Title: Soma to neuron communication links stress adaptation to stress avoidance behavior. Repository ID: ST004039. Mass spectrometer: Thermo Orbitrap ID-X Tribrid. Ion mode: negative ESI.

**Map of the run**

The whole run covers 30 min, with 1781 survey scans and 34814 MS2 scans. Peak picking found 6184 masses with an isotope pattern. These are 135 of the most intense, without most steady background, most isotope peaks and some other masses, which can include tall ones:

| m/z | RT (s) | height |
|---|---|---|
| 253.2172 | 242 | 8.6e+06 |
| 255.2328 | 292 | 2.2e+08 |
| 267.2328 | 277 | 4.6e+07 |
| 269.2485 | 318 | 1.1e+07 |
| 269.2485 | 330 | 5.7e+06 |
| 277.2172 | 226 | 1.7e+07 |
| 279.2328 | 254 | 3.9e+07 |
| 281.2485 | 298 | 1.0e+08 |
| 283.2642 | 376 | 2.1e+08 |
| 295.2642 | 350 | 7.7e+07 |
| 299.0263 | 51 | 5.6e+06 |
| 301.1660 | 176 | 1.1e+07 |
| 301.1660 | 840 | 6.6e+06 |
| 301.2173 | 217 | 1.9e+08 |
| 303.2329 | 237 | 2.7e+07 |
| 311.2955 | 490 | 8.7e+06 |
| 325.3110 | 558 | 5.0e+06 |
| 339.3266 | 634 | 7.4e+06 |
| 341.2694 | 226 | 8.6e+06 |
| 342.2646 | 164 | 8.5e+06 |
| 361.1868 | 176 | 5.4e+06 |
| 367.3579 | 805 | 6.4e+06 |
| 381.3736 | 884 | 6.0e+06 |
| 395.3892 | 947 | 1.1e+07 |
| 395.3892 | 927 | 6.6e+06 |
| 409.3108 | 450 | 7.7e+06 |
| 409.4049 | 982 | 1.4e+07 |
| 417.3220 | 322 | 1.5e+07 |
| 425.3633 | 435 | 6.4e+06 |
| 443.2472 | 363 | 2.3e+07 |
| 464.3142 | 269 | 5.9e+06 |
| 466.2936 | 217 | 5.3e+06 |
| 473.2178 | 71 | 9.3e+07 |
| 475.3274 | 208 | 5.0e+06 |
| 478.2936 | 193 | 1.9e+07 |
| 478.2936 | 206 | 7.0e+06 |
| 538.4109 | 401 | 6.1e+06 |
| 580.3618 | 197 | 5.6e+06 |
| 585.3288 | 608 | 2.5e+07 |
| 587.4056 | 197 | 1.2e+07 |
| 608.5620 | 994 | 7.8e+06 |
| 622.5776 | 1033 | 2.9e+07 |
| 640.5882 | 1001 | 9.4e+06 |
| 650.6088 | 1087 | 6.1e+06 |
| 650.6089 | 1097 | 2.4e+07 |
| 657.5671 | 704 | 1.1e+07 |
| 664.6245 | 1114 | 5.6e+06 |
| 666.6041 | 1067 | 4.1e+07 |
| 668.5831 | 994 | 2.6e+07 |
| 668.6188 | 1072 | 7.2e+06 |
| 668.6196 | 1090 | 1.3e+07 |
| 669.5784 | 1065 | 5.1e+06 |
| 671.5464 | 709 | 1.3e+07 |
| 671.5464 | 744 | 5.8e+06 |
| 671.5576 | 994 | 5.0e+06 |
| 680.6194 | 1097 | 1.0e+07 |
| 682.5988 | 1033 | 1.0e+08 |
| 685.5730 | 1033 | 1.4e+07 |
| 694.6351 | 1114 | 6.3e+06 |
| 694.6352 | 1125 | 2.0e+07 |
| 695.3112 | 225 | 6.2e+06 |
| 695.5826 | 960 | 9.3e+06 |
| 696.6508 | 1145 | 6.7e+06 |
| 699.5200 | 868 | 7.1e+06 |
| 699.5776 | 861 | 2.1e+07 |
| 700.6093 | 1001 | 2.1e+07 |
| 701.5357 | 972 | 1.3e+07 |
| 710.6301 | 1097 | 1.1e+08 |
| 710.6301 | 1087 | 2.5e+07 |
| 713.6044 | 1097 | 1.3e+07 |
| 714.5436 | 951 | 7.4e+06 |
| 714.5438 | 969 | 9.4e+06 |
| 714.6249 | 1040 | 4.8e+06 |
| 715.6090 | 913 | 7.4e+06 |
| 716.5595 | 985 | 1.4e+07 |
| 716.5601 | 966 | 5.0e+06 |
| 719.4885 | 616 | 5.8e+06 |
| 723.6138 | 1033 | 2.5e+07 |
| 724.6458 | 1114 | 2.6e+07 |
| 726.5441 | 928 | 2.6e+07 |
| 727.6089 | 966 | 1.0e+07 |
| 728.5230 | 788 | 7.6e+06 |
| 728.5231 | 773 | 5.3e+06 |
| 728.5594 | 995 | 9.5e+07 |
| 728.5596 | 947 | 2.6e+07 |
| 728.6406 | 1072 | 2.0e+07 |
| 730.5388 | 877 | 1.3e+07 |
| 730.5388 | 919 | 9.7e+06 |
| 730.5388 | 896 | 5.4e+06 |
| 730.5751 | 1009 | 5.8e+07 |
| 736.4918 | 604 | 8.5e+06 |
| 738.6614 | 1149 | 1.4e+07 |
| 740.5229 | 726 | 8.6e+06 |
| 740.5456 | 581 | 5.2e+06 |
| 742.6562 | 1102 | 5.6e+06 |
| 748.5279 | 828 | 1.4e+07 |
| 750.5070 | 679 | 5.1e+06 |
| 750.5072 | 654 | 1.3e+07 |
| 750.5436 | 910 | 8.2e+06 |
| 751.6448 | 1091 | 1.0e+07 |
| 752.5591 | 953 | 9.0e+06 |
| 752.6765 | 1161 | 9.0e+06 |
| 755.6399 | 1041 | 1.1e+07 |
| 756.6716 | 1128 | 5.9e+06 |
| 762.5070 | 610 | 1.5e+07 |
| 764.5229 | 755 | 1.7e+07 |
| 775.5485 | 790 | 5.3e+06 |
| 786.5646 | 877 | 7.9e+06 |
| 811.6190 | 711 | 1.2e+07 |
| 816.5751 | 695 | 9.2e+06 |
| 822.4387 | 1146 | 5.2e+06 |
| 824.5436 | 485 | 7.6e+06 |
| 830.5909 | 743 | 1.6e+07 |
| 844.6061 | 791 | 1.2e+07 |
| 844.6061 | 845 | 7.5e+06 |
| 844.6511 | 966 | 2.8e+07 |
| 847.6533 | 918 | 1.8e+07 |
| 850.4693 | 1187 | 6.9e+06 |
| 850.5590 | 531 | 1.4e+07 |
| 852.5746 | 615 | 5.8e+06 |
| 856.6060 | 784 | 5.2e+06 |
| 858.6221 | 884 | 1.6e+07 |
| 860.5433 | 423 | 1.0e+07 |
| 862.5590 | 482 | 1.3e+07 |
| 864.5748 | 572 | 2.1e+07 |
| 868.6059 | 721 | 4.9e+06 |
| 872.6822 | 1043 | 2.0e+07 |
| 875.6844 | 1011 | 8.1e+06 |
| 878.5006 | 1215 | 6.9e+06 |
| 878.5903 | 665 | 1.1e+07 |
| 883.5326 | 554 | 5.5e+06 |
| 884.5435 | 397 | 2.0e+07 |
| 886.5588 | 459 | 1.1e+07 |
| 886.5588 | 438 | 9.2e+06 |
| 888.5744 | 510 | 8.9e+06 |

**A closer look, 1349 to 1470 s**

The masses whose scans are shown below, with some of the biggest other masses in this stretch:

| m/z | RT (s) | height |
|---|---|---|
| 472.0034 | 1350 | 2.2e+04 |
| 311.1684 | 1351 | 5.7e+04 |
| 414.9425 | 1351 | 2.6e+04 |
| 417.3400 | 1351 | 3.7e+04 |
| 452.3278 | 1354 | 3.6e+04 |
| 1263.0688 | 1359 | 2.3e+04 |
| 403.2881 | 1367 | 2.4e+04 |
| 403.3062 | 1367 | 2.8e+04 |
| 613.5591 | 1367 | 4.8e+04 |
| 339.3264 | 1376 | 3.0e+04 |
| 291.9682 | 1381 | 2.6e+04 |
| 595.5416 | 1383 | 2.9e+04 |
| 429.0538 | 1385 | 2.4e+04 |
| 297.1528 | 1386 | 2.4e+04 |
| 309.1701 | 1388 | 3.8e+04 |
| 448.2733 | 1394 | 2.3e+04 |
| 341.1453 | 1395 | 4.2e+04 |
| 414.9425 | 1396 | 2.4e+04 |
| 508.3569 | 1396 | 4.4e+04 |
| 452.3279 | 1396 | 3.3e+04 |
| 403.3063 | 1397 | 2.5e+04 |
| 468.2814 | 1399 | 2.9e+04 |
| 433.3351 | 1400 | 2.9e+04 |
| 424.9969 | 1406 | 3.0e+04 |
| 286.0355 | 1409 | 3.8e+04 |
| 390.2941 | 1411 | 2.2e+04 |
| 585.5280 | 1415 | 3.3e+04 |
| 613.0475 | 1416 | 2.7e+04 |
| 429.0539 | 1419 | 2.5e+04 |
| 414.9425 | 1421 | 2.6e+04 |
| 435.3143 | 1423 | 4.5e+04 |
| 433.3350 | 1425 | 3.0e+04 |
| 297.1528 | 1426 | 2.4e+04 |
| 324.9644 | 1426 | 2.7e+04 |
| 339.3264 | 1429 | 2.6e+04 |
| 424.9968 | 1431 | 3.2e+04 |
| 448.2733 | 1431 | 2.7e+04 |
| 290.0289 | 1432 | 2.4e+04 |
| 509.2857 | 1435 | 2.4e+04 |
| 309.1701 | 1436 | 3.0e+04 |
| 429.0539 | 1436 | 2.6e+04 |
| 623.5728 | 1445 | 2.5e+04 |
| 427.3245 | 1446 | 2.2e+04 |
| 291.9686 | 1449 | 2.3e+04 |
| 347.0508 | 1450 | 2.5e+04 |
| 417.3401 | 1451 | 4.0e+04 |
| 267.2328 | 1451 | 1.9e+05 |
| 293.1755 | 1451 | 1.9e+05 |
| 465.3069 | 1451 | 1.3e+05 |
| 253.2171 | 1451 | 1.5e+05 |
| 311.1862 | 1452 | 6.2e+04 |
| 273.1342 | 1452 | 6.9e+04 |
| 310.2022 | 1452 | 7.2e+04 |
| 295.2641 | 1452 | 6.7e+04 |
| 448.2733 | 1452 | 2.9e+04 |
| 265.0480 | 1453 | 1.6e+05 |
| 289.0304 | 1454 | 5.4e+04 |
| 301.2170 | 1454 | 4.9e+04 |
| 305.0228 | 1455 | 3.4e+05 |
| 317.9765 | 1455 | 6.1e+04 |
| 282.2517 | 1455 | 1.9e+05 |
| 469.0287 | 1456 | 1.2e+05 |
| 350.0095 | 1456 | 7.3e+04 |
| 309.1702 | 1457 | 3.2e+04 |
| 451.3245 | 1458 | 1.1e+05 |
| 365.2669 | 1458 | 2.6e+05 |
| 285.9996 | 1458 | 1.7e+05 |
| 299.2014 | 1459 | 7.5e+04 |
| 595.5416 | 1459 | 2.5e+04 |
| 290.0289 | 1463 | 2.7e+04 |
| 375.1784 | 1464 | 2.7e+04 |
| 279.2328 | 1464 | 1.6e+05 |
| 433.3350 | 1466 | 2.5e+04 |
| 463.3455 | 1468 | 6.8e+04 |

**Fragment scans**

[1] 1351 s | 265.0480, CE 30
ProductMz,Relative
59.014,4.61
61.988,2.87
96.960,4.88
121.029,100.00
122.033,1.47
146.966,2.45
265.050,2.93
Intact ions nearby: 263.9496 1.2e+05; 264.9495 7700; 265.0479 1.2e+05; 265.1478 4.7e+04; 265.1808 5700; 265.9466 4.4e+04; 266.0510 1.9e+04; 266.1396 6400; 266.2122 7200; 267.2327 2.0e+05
Ion formula probably C14H8F3O2-. A better scan would help confirm this.
Structure candidates for C14H9F3O2 [M-H]-, most likely first:
- 0.11 4-[4-(trifluoromethyl)phenoxy]benzaldehyde, O=Cc1ccc(Oc2ccc(C(F)(F)F)cc2)cc1
- 0.89 other
Assigned peaks:
- m/z 59.014 C2H3O2-
- m/z 121.029 C7H5O2- (loss of C7H3F3)
- m/z 265.050 C14H8F3O2- precursor

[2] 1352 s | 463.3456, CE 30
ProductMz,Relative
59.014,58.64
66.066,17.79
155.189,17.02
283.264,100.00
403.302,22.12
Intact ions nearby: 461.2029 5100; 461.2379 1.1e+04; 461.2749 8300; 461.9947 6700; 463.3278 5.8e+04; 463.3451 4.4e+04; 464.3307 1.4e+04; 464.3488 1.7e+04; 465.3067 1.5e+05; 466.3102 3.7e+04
Tentative formulas, best first: C27H48N2O2P- 0.10; C25H51O5S- 0.09. The spectrum may be mixed.

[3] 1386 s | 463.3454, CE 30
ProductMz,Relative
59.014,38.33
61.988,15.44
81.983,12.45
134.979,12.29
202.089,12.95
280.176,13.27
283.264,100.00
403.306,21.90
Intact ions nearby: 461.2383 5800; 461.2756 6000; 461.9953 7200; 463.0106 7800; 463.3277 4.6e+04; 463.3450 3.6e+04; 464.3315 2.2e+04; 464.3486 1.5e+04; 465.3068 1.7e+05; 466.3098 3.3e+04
Tentative formulas, best first: C25H51O5S- 0.19. The spectrum may be mixed.

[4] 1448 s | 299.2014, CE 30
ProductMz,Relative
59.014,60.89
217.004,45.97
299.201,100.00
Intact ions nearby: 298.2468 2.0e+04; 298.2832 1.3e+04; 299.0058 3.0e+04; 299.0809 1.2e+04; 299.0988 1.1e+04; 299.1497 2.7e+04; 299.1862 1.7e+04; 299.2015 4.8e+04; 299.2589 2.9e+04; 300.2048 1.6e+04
Ion formula probably C20H27O2-. The spectrum may be mixed.
Structure candidates for C20H28O2 [M-H]-, most likely first:
- 0.20 dehydroabietic acid, CC(C)c1ccc2c(c1)CCC1C(C)(C(=O)O)CCCC21C
- 0.80 other
Assigned peaks:
- m/z 59.014 C2H3O2-
- m/z 299.201 C20H27O2- precursor

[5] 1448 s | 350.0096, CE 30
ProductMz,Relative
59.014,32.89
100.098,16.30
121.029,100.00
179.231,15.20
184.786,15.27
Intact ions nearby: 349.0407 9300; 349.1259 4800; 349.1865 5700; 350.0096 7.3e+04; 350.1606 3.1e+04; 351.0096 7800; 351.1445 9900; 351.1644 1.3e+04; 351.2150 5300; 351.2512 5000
No confident match or formula.

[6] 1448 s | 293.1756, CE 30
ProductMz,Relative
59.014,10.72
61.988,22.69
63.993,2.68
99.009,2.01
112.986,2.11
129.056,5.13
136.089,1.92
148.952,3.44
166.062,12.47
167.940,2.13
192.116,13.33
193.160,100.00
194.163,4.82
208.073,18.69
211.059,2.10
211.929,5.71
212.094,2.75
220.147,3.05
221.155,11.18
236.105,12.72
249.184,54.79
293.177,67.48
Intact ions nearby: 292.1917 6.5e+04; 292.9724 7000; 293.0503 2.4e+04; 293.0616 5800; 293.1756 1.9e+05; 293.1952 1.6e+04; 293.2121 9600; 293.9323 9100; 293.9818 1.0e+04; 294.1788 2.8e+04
Composition C17H25O4-; not identified further. A better scan would help confirm this.
Assigned peaks:
- m/z 59.014 C2H3O2-
- m/z 129.056 C6H9O3- (loss of C11H16O)
- m/z 192.116 C12H16O2-•
- m/z 193.160 C13H21O- (loss of C4H4O3)
- m/z 221.155 C14H21O2- (loss of C3H4O2)
- m/z 236.105 C13H16O4-•
- m/z 293.177 C17H25O4- precursor

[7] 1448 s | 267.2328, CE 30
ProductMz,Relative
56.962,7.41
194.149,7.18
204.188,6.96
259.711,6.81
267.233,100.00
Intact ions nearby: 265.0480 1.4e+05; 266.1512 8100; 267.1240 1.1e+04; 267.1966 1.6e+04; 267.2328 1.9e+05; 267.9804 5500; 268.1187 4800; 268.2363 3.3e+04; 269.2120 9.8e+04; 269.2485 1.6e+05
Ion formula probably C17H31O2-. A better scan would help confirm this.

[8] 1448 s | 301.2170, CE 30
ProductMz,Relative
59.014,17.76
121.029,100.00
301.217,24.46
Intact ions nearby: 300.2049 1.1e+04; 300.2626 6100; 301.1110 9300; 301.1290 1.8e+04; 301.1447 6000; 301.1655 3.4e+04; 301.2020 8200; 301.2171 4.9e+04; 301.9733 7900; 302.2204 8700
Likely formula C20H30O2 ([M-H]-, ion C20H29O2-).
Assigned peaks:
- m/z 59.014 C2H3O2-
- m/z 121.029 C7H5O2- (loss of C13H24)
- m/z 301.217 C20H29O2- precursor

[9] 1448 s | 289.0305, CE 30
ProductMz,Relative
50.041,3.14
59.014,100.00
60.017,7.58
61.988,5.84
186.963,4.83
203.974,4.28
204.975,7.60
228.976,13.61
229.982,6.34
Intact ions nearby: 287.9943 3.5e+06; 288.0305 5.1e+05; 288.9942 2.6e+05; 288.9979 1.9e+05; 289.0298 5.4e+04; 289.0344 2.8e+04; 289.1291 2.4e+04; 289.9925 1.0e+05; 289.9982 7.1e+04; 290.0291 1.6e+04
Tentative formulas, best first: C9H9N2O9- 0.46. The spectrum may be mixed.

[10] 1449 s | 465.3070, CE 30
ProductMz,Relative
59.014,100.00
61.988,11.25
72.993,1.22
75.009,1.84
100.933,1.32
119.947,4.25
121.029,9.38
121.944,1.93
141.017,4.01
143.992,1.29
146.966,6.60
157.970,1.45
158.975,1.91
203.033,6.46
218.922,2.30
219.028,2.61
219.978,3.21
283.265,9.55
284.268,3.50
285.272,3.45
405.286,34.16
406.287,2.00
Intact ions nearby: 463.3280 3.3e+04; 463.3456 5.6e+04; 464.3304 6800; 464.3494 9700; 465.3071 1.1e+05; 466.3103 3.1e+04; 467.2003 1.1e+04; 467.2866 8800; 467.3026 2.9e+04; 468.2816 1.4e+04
Losses from the precursor: C2H4O2 to 405.286. Tentative formulas, best first: C23H45O9- 0.57. Under C23H45O9-: assigned ions: 405.286 C21H41O7-, 283.265 C18H35O2-, 121.029 C7H5O2-, 59.014 C2H3O2-.

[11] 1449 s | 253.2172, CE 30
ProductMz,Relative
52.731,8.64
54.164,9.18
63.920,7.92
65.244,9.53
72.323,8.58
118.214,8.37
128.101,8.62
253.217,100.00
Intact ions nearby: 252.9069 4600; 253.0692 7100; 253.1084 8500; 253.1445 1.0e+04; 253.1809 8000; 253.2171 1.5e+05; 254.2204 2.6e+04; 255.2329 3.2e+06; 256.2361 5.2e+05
Ion formula probably C16H29O2-. A better scan would help confirm this.

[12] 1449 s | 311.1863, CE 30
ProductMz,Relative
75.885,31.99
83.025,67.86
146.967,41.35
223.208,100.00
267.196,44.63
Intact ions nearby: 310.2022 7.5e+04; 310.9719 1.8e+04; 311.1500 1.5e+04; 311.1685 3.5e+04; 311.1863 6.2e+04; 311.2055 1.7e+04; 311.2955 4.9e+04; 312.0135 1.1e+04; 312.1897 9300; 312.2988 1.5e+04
Ion formula probably C17H27O5-. The spectrum may be mixed.

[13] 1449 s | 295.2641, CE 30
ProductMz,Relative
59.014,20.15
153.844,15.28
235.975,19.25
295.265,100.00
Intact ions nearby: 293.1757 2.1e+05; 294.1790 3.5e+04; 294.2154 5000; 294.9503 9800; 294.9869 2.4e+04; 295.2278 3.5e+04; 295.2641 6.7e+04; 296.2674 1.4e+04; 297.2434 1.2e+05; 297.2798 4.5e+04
Ion formula probably C19H35O2-. The spectrum may be mixed.

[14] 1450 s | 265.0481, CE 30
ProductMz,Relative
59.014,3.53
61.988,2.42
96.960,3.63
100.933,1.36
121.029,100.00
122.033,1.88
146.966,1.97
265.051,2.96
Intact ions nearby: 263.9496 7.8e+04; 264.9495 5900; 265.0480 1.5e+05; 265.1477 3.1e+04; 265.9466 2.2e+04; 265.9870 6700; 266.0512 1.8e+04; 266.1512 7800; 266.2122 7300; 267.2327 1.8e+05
Ion formula probably C14H8F3O2-. A better scan would help confirm this.
Structure candidates for C14H9F3O2 [M-H]-, most likely first:
- 0.18 4-[4-(trifluoromethyl)phenoxy]benzaldehyde, O=Cc1ccc(Oc2ccc(C(F)(F)F)cc2)cc1
- 0.82 other
Assigned peaks:
- m/z 121.029 C7H5O2- (loss of C7H3F3)
- m/z 265.051 C14H8F3O2- precursor

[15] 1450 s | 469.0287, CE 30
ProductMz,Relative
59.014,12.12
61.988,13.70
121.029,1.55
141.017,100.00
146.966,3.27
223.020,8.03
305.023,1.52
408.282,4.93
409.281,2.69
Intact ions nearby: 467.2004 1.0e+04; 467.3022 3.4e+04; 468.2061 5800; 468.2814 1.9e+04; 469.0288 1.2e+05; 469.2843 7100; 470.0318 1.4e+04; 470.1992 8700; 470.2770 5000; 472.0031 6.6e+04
Probably not a sample metabolite as such: salt cluster ion, C12H18O12Na5-.

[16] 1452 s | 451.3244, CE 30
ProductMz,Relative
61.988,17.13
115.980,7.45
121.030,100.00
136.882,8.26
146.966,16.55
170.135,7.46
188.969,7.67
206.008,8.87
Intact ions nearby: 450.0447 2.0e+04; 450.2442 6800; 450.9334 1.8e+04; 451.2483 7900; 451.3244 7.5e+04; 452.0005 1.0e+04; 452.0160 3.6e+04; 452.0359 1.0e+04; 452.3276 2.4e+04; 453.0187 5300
Tentative formulas, best first: C27H47O3S- 0.13. The spectrum may be mixed.

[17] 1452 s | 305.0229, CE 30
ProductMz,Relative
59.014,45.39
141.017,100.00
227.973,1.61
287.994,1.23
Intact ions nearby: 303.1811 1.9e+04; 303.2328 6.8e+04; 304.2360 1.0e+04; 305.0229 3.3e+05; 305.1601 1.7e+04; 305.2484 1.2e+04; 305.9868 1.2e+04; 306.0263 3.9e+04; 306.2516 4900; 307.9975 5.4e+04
Probably not a sample metabolite as such: salt cluster ion, C8H12O8Na3-.

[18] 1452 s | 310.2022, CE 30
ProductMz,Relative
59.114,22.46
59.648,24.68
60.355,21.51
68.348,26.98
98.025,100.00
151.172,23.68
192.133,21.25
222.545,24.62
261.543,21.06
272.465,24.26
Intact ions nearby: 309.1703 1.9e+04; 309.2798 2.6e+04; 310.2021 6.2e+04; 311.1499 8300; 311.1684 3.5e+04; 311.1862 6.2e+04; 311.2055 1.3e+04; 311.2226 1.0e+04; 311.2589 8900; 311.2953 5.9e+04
Ion formula probably C17H28NO4-. Some main peaks are unassigned, so the spectrum may be mixed.

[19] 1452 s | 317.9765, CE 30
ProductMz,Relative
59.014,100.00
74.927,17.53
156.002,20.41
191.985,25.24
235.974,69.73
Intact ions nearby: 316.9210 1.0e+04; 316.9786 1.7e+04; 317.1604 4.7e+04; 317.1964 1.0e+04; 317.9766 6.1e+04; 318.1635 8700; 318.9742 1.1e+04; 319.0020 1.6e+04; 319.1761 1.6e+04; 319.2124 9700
Probably not a sample metabolite as such: salt cluster ion, C6H11NO8PNaK-. A better scan would help confirm this.

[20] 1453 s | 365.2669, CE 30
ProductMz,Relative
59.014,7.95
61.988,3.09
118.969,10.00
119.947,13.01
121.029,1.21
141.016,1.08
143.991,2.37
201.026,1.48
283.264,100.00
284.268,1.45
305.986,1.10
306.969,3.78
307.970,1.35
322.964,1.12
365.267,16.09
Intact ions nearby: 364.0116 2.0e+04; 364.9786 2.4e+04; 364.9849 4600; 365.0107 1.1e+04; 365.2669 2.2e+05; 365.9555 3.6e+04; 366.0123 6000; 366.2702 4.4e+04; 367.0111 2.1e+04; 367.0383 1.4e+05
Ion formula probably C20H38NaO4-. This ion alone may not settle the call.
Assigned peaks:
- m/z 59.014 C2H3O2-
- m/z 283.264 C18H35O2- (loss of C2H3NaO2)
- m/z 365.267 C20H38NaO4- precursor

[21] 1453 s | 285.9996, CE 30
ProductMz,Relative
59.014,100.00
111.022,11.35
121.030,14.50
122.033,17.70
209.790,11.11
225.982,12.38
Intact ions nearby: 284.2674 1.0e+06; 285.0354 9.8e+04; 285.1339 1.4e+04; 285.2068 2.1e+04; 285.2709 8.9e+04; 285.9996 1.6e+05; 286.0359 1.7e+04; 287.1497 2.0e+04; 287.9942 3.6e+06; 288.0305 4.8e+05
Tentative formulas, best first: C6H10ClN3O6P- 0.10. The spectrum may be mixed.

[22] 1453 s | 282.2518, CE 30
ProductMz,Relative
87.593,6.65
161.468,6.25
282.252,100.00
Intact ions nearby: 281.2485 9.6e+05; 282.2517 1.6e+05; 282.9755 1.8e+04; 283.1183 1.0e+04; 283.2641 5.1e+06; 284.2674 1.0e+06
Ion formula probably C18H33O2-. What was isolated is the M+1 isotope of that ion.

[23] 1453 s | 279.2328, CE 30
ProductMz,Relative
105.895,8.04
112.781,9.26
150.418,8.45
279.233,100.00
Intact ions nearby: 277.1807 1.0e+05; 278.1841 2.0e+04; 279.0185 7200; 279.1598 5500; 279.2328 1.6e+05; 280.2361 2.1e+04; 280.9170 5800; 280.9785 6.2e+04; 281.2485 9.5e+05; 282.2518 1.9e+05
Composition C18H31O2-; not identified further. A better scan would help confirm this.

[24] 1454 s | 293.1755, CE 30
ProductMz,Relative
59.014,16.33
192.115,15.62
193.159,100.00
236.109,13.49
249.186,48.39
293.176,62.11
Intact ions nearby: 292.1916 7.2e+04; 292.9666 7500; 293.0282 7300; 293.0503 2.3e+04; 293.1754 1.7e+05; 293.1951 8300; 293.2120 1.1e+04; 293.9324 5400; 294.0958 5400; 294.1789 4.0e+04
Composition C17H25O4-; not identified further.
Assigned peaks:
- m/z 59.014 C2H3O2-
- m/z 192.115 C12H16O2-•
- m/z 193.159 C13H21O- (loss of C4H4O3)
- m/z 249.186 C16H25O2- (loss of CO2)
- m/z 293.176 C17H25O4- precursor

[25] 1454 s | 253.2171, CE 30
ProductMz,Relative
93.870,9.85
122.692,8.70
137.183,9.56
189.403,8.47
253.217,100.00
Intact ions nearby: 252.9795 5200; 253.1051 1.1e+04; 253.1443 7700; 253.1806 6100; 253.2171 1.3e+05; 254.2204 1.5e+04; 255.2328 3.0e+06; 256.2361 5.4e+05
Composition C16H29O2-; not identified further. A better scan would help confirm this.

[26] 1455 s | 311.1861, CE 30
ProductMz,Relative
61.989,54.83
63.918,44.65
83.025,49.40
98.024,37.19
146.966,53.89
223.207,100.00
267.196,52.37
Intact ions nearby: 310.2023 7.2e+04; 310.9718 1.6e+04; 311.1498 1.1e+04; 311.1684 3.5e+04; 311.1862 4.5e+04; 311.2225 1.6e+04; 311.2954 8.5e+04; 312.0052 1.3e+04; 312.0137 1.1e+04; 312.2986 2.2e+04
Ion formula probably C17H27O5-. A better scan would help confirm this. The spectrum may be mixed.

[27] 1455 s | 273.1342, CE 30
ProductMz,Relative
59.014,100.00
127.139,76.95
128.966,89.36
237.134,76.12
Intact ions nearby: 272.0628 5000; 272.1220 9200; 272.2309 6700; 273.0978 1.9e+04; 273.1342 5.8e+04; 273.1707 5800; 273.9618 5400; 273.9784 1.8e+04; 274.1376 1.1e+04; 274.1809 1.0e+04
Ion formula probably C13H21O6-.

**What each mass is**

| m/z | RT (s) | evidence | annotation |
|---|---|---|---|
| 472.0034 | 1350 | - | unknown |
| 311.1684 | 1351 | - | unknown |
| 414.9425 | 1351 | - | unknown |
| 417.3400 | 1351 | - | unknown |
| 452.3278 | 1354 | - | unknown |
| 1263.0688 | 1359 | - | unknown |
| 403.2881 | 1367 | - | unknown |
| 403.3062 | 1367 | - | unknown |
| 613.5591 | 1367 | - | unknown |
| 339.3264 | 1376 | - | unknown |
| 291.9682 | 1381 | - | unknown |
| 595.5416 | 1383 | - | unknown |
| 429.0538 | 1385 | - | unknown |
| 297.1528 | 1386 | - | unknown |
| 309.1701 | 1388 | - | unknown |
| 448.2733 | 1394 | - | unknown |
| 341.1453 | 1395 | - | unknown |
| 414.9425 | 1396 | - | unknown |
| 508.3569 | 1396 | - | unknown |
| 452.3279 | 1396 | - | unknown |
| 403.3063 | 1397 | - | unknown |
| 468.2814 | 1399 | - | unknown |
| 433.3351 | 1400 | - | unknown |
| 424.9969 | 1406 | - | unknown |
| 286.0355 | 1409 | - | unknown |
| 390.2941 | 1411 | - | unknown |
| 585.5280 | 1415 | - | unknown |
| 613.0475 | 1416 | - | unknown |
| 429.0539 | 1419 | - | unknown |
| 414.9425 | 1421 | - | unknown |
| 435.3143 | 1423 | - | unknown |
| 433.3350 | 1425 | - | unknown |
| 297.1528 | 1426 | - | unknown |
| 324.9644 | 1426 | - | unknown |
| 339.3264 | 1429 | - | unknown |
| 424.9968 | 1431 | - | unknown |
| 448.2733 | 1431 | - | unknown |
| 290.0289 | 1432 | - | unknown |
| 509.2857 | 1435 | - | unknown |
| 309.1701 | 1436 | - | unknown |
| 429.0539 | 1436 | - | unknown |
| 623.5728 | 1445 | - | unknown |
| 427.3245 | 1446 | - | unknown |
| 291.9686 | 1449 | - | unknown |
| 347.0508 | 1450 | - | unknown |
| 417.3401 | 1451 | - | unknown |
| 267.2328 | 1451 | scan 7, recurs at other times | tentatively C17H31O2- (perhaps background, or a peak's tail) |
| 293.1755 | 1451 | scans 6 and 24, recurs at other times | probably C17H25O4- (perhaps background, or a peak's tail) |
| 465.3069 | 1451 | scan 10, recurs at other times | unknown (perhaps background, or a peak's tail) |
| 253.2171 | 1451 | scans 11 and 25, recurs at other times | tentatively C16H29O2- (perhaps background, or a peak's tail) |
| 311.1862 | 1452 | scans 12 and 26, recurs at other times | tentatively C17H27O5- (the spectrum may be mixed) (perhaps background, or a peak's tail) |
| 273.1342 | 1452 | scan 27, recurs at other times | tentatively C13H21O6- (perhaps background, or a peak's tail) |
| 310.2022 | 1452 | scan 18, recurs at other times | tentatively C17H28NO4- (the spectrum may be mixed) (perhaps background, or a peak's tail) |
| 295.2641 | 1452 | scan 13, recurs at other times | tentatively C19H35O2- (the spectrum may be mixed) (perhaps background, or a peak's tail) |
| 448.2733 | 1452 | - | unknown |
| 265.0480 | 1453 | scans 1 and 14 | tentatively C14H8F3O2- |
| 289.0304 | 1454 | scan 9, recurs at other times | unknown (perhaps background, or a peak's tail) |
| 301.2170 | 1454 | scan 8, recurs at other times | probably C20H30O2 [M-H]- (perhaps background, or a peak's tail) |
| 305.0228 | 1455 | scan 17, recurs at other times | probably a salt cluster ion (perhaps background, or a peak's tail) |
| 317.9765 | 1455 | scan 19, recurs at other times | probably a salt cluster ion (perhaps background, or a peak's tail) |
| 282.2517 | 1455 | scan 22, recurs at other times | perhaps an isotope peak of C18H33O2- (perhaps background, or a peak's tail) |
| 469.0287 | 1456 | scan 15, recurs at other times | probably a salt cluster ion (perhaps background, or a peak's tail) |
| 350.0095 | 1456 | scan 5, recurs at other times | unknown (perhaps background, or a peak's tail) |
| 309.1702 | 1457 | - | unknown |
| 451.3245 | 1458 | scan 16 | unknown |
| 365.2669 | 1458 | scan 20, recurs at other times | tentatively C20H38NaO4- (perhaps background, or a peak's tail) |
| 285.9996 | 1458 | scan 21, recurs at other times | unknown (perhaps background, or a peak's tail) |
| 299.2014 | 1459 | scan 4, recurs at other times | tentatively C20H27O2- (the spectrum may be mixed) (perhaps background, or a peak's tail) |
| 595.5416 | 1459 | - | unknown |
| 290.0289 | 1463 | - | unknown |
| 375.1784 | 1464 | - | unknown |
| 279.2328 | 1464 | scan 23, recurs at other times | probably C18H31O2- (perhaps background, or a peak's tail) |
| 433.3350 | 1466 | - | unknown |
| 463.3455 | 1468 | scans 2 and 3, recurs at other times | unknown (perhaps background, or a peak's tail) |